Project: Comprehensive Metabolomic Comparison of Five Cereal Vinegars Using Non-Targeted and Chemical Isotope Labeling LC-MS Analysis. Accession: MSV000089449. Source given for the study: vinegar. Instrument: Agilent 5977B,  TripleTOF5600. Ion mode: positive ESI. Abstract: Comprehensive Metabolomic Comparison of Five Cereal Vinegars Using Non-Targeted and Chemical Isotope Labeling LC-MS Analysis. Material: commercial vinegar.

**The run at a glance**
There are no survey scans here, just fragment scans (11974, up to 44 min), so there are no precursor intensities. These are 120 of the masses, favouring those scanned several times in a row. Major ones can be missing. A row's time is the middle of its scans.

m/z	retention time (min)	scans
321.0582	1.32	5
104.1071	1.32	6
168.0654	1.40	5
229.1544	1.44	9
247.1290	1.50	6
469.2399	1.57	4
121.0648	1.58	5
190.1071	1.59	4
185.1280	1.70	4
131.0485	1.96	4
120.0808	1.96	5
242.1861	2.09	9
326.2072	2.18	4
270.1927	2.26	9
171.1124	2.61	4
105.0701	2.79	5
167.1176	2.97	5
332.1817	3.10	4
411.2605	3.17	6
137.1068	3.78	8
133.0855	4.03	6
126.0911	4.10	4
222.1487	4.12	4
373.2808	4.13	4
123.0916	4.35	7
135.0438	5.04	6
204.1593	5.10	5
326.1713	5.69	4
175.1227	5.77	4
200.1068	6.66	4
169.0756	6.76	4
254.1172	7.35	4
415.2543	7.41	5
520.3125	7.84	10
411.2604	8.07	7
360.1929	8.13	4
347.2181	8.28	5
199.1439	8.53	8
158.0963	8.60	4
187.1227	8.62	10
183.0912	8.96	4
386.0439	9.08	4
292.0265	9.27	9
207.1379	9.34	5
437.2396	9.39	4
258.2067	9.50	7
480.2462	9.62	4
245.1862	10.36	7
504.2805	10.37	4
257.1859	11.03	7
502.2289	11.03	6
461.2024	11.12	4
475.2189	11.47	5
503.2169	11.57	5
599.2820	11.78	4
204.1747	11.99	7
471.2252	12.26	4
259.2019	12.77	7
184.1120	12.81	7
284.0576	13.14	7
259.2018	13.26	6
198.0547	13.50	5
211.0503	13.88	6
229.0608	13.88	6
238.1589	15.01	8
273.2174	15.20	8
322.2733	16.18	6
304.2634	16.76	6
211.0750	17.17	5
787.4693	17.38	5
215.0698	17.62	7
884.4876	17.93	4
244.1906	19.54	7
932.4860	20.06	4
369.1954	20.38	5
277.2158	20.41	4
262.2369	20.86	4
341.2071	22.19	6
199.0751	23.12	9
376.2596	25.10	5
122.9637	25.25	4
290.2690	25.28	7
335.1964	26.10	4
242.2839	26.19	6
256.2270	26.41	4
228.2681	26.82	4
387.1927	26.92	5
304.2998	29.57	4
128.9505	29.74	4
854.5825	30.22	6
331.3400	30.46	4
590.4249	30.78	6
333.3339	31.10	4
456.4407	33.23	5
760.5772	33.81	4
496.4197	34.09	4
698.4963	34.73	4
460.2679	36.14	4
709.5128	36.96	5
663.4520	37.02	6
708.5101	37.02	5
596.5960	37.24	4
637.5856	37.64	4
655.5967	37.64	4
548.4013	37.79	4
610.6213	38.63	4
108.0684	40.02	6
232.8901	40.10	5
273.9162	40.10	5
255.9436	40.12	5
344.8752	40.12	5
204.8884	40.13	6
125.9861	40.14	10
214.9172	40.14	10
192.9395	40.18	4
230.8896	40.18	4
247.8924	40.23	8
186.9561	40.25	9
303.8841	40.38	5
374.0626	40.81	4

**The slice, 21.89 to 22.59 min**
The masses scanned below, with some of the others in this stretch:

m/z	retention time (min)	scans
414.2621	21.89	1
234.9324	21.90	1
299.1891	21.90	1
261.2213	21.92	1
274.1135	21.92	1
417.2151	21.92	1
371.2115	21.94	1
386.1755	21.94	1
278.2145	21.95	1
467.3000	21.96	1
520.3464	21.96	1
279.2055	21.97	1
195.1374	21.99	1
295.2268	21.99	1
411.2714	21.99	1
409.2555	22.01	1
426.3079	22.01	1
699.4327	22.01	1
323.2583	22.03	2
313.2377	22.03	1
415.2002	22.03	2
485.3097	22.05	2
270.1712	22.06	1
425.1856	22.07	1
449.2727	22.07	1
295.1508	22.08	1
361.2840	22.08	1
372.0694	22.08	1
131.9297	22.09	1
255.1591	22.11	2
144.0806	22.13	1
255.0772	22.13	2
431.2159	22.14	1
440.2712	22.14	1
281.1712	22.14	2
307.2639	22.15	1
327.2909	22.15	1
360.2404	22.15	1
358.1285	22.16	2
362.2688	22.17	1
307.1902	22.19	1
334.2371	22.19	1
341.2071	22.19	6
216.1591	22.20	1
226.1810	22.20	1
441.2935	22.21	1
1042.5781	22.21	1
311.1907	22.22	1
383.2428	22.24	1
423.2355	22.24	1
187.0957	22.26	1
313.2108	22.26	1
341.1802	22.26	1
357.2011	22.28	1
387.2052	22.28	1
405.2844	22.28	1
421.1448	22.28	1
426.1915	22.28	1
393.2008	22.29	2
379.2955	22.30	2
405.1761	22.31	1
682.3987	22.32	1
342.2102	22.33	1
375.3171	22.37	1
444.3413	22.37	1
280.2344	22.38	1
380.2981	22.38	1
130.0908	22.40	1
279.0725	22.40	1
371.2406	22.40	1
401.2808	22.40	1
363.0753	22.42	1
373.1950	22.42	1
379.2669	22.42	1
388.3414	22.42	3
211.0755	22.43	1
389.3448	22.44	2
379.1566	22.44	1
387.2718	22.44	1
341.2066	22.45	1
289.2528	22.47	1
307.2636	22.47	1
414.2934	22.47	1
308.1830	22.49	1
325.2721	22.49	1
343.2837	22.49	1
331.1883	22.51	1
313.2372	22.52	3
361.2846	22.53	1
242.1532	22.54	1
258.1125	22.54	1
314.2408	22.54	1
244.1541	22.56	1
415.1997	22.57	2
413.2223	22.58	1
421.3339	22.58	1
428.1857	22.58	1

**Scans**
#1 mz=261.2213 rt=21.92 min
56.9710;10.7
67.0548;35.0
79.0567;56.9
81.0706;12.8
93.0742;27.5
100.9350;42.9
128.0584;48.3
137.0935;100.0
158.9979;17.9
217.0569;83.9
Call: Small ions: 81.0706 C6H9+, 67.0548 C5H7+. Formula: undetermined. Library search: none.

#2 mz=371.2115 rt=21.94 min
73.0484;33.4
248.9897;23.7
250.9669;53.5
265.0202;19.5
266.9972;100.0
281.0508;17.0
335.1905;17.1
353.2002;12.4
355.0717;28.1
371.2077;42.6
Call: Losses from the precursor: H2O to 353.2002, 2 H2O to 335.1905. Formula: undetermined. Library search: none.

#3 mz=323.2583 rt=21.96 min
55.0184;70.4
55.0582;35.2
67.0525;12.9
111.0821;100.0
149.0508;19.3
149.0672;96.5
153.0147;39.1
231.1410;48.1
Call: Best ion formula, uncertain: C20H35O3+.

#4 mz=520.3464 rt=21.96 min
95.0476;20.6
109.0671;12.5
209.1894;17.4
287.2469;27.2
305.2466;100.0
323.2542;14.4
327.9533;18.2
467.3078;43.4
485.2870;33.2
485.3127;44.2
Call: Losses from the precursor: H2O + NH3 to 485.3127. Formula: undetermined. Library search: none.

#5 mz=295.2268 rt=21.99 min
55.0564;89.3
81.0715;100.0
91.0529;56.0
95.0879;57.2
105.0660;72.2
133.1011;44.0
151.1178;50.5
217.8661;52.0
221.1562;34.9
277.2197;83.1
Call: The ion is C18H31O3+. Another ion of the same compound would help confirm this. Some main peaks are unassigned, so the spectrum may be mixed.

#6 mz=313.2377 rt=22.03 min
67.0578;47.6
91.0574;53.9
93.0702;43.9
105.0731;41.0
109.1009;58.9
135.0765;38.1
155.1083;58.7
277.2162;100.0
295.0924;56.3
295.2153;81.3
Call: The ion is C18H33O4+. Some main peaks are unassigned, so the spectrum may be mixed.

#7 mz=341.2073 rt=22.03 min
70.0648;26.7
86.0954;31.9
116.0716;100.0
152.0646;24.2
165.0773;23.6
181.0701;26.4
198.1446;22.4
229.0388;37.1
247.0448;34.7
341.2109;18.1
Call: Small ions: 116.0716 C5H10NO2+, 86.0954 C5H12N+, 70.0648 C4H8N+. Possible markers: 86.0954 (leucine or isoleucine immonium), 70.0648 (proline immonium). Formula: undetermined. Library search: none.

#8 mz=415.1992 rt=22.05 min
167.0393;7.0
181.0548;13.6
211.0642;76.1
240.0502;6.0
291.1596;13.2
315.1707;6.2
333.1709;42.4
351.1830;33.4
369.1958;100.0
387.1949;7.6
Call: Losses from the precursor: CH2O2 to 369.1958, CH2O2 + H2O to 351.1830. Formula candidates: C18H31N4O5S+ 0.10. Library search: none.

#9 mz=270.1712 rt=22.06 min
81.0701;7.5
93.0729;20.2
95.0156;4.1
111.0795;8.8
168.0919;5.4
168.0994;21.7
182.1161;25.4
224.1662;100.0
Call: Losses from the precursor: CH2O2 to 224.1662. Small ions: 81.0701 C6H9+. Formula candidates: C14H24NO4+ 0.38. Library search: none.

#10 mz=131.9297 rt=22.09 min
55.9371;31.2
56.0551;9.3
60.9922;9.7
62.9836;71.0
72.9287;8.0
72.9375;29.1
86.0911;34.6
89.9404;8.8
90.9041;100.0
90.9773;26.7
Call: Reads as inorganic or metal-containing ion. Confidence 0.80.

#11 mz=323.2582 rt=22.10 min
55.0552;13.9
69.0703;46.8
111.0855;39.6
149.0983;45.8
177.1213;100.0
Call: Small ions: 69.0703 C5H9+, 55.0552 C4H7+. Formula: undetermined. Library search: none.

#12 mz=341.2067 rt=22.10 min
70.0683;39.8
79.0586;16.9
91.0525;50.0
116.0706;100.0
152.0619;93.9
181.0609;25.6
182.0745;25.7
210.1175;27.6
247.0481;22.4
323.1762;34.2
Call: Small ions: 116.0706 C5H10NO2+. Formula: undetermined. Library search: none.

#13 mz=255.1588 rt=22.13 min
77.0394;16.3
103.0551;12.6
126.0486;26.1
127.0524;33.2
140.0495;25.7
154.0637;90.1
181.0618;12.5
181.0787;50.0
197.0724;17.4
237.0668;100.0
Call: Small ions: 77.0394 C6H5+. Formula: undetermined. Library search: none.

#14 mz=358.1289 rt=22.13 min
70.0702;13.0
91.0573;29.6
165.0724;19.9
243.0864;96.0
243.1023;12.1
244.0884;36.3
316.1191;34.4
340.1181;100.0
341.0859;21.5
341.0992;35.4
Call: Losses from the precursor: H2O to 340.1181, C2H2O to 316.1191. Formula candidates: C14H25NNaO6S+ 0.39. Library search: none.

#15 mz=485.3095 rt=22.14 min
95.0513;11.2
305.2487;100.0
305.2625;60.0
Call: Best ion formula, uncertain: C26H45O8+. Confidence 0.54.
Assigned peaks: 305.2487 = C20H33O2+ (loss of C6H12O6)

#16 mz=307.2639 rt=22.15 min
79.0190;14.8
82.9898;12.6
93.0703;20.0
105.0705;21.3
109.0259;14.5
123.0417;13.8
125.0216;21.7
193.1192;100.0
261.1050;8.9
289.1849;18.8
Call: Small ions: 105.0705 C8H9+, 93.0703 C7H9+, 79.0190 C5H3O+. Formula: undetermined. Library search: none.

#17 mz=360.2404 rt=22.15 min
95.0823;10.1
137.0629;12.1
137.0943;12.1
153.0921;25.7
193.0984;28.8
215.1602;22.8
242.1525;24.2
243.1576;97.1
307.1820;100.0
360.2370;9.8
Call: Small ions: 153.0921 C9H13O2+. Formula: undetermined. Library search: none.

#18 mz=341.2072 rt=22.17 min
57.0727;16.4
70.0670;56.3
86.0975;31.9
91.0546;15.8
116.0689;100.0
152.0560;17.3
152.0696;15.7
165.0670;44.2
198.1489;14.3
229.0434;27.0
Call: Small ions: 91.0546 C7H7+, 86.0975 C5H12N+. Possible markers: 91.0546 (benzyl or tropylium), 86.0975 (leucine or isoleucine immonium). Formula: undetermined. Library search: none.

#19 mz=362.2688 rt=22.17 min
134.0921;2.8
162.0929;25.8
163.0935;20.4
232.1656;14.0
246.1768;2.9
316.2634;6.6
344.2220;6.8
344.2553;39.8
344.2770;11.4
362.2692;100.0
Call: Best ion formula, uncertain: C22H36NO3+. Another ion of the same compound would help confirm this.

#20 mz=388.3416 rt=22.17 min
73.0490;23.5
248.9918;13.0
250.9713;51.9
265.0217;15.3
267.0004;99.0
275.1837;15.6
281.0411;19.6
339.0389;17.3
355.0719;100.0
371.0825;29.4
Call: Reads as siloxane background ion. Confidence 0.95.

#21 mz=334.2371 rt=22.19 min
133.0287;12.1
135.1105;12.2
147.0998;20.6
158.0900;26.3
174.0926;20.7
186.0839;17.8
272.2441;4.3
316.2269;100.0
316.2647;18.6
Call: The ion is C20H32NO3+. Confidence 0.94.
Assigned peaks: 133.0287 = C8H5O2+; 174.0926 = C11H12NO+ (loss of C9H20O2); 316.2269 = C20H30NO2+ (loss of H2O)

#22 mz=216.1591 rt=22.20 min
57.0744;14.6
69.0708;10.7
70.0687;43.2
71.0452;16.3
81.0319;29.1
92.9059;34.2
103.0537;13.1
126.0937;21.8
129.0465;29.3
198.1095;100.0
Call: Best ion formula, uncertain: C11H22NO3+. Some main peaks are unassigned, so the spectrum may be mixed.

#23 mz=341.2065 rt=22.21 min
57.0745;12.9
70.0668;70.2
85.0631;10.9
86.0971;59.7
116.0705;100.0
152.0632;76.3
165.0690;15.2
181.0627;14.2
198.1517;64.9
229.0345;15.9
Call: Small ions: 116.0705 C5H10NO2+, 86.0971 C5H12N+. Possible markers: 86.0971 (leucine or isoleucine immonium). Formula: undetermined. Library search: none.

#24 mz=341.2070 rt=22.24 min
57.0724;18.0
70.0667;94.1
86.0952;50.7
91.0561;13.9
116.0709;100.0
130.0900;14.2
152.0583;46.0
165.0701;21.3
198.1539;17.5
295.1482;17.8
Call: Small ions: 116.0709 C5H10NO2+. Formula: undetermined. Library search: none.

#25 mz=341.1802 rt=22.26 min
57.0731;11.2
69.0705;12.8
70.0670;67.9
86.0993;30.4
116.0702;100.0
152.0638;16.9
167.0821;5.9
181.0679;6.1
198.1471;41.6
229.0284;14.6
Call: Small ions: 116.0702 C5H10NO2+, 69.0705 C5H9+. Formula: undetermined. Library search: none.

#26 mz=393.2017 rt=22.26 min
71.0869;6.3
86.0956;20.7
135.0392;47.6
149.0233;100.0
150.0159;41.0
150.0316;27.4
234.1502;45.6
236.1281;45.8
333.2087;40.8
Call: Small ions: 86.0956 C5H12N+. Possible markers: 86.0956 (leucine or isoleucine immonium). Formula candidates: C20H29N2O6+ 0.26. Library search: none.

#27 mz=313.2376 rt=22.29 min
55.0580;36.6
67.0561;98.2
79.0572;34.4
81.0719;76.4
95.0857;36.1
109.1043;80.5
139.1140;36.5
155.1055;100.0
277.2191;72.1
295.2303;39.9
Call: Best ion formula, uncertain: C18H33O4+. Another ion of the same compound would help confirm this. Some main peaks are unassigned, so the spectrum may be mixed.

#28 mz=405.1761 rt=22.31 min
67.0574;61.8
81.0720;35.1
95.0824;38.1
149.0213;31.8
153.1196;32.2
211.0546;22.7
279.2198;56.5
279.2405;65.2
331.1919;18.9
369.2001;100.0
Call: Losses from the precursor: HCl to 369.2001, C12H20O10 to 81.0720. Formula: undetermined. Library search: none.

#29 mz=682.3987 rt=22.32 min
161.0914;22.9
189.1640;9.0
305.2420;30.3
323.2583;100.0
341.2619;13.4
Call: C32H60NO14+; most likely C32H56O14 as [M+NH4]+. No structure assigned. Confidence 0.75.
Assigned peaks: 189.1640 = C14H21+; 323.2583 = C20H35O3+

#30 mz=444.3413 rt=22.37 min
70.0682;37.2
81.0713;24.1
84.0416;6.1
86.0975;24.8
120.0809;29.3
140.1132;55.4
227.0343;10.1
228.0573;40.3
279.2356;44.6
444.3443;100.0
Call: Small ions: 120.0809 C8H10N+, 86.0975 C5H12N+. Possible markers: 120.0809 (phenylalanine immonium), 86.0975 (leucine or isoleucine immonium). Formula: undetermined. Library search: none.

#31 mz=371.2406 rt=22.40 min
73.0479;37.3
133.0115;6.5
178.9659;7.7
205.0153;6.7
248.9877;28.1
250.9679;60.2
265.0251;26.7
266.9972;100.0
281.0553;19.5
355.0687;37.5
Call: Reads as siloxane background ion. Confidence 0.95.

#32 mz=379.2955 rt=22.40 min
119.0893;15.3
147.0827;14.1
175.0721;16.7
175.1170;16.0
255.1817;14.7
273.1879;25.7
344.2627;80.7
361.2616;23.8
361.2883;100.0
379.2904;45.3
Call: Best ion formula, uncertain: C22H39N2O3+.

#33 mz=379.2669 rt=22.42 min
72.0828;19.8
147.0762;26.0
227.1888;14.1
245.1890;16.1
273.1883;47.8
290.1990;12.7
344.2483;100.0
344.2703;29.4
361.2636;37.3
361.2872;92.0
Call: Small ions: 147.0762 C5H11N2O3+. Formula: undetermined. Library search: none.

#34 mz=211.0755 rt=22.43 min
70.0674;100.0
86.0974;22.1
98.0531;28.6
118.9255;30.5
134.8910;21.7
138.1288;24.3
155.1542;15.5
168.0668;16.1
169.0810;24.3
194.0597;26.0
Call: Small ions: 86.0974 C5H12N+. Possible markers: 86.0974 (leucine or isoleucine immonium). Formula: undetermined. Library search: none.

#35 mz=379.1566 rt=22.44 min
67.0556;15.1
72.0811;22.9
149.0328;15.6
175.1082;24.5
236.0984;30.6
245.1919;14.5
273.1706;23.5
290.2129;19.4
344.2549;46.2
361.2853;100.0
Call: Small ions: 72.0811 C4H10N+. Formula: undetermined. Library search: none.

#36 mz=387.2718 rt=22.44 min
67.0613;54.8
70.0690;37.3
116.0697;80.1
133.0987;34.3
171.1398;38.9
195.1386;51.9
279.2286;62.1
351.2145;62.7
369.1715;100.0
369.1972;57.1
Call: Small ions: 116.0697 C5H10NO2+. Formula: undetermined. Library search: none.

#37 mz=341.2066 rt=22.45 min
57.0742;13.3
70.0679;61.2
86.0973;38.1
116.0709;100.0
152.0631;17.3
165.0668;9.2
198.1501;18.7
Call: C17H29N2O5+; most likely C17H28N2O5 as [M+H]+. No structure assigned. Confidence 0.98. Likely class: Carboxylic acids and derivatives.
Assigned peaks: 86.0973 = C5H12N+; 116.0709 = C5H10NO2+; 152.0631 = C12H8+•; 165.0668 = C8H9N2O2+ (loss of C9H20O3); 198.1501 = C11H20NO2+ (loss of C6H9NO3)
Structure candidates for C17H28N2O5 [M+H]+, most likely first: CCC(C)C(=O)C(=O)NC(C(=O)N1CCCC1C(=O)O)C(C)CC (in silico): 0.08; CCC(C)C(NC(=O)C(=O)CC(C)C)C(=O)N1CCCC1C(=O)O (in silico): 0.03; not listed: 0.89

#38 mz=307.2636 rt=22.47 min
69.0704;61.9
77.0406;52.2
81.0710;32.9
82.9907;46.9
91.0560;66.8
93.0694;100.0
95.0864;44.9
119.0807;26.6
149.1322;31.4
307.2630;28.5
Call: The ion is C20H35O2+. Confidence 1.00.
Assigned peaks: 69.0704 = C5H9+; 81.0710 = C6H9+; 93.0694 = C7H9+; 95.0864 = C7H11+; 149.1322 = C11H17+ (loss of C9H18O2); 307.2630 = C20H35O2+ (precursor)

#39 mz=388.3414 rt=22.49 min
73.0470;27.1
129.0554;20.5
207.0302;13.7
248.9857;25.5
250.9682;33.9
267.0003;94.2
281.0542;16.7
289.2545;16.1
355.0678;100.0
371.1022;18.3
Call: Small ions: 129.0554 C6H9O3+. Formula: undetermined. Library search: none.

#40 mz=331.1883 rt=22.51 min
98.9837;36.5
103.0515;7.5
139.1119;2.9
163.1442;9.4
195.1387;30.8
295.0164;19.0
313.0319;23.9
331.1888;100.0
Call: Best ion formula, uncertain: C18H28NaO4+. Confidence 0.78.
Assigned peaks: 139.1119 = C9H15O+ (loss of C9H13NaO3); 195.1387 = C12H19O2+ (loss of C6H9NaO2); 331.1888 = C18H28NaO4+ (precursor)

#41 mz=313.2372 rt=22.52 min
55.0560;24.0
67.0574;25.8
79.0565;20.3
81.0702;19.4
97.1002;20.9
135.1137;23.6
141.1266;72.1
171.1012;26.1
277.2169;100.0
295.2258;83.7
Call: The ion is C18H33O4+. Confidence 1.00.
Assigned peaks: 81.0702 = C6H9+; 97.1002 = C7H13+; 141.1266 = C9H17O+ (loss of C9H16O3); 171.1012 = C9H15O3+ (loss of C9H18O); 277.2169 = C18H29O2+ (loss of 2 H2O); 295.2258 = C18H31O3+ (loss of H2O)

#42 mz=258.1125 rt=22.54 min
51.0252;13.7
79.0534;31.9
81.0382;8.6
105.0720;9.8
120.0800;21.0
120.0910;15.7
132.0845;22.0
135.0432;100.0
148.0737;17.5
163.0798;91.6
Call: C15H16NO3+; most likely C15H15NO3 as [M+H]+. No structure assigned. Some main peaks are unassigned, so the spectrum may be mixed.

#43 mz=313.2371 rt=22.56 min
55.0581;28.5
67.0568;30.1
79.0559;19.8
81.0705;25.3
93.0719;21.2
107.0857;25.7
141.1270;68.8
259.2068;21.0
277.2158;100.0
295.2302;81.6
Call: The ion is C18H33O4+. Another ion of the same compound would help confirm this. Confidence 0.92.
Assigned peaks: 81.0705 = C6H9+; 107.0857 = C8H11+; 141.1270 = C9H17O+ (loss of C9H16O3); 259.2068 = C18H27O+ (loss of 3 H2O); 277.2158 = C18H29O2+ (loss of 2 H2O)

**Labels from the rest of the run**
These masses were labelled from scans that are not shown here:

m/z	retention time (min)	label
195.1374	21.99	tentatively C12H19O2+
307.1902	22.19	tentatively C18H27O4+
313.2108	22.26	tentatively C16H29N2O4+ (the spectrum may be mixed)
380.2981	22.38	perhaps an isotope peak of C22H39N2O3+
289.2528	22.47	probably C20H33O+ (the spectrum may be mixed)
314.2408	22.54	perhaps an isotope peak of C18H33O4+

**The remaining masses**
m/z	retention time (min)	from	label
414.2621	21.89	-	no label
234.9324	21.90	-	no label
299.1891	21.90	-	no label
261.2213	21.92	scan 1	no label
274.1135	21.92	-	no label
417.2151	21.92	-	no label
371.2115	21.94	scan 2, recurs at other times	no label (perhaps background, or a peak's tail)
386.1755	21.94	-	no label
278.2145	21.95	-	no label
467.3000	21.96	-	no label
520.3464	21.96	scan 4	no label
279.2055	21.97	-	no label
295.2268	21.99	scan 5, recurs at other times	probably C18H31O3+ (the spectrum may be mixed) (perhaps background, or a peak's tail)
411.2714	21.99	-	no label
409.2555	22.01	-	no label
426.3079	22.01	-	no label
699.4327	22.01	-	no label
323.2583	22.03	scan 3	tentatively C20H35O3+
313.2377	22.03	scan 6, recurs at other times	probably C18H33O4+ (the spectrum may be mixed) (perhaps background, or a peak's tail)
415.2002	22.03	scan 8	no label
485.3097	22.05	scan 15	tentatively C26H45O8+
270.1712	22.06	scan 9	no label
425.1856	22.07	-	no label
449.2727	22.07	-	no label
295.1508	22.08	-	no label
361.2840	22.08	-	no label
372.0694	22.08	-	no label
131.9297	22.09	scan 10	probably an inorganic or metal-containing ion
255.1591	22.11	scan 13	no label
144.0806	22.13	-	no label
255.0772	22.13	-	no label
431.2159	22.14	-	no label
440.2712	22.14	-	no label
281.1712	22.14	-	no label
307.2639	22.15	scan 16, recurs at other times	no label (perhaps background, or a peak's tail)
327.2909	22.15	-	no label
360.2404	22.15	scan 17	no label
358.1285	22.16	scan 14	no label
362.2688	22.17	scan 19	tentatively C22H36NO3+
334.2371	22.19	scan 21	C20H32NO3+
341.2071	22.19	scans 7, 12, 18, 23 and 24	no label
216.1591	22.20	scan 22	tentatively C11H22NO3+ (the spectrum may be mixed)
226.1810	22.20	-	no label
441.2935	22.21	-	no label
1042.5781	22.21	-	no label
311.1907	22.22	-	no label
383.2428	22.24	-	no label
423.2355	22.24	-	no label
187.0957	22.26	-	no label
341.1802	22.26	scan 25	no label
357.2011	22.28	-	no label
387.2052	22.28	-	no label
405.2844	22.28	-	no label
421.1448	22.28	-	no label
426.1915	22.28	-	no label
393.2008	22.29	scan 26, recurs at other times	no label (perhaps background, or a peak's tail)
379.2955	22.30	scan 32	tentatively C22H39N2O3+
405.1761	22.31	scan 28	no label
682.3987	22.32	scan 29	probably C32H56O14 [M+NH4]+
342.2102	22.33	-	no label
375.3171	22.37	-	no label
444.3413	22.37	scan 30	no label
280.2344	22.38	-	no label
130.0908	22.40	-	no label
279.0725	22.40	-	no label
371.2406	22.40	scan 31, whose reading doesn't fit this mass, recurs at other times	no label (perhaps background, or a peak's tail)
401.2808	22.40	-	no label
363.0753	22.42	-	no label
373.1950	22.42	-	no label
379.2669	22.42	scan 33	no label
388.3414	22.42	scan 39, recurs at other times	no label (perhaps background, or a peak's tail)
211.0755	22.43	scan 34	no label
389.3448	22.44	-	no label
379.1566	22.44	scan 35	no label
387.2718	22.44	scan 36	no label
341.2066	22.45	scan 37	probably C17H28N2O5 [M+H]+
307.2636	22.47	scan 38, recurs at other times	C20H35O2+ (perhaps background, or a peak's tail)
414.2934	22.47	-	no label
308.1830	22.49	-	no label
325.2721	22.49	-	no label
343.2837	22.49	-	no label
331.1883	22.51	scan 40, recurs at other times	tentatively C18H28NaO4+ (perhaps background, or a peak's tail)
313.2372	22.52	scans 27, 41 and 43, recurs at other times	tentatively C18H33O4+ (the spectrum may be mixed) (perhaps background, or a peak's tail)
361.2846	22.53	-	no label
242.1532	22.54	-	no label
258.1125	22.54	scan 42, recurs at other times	probably C15H15NO3 [M+H]+ (the spectrum may be mixed) (perhaps background, or a peak's tail)
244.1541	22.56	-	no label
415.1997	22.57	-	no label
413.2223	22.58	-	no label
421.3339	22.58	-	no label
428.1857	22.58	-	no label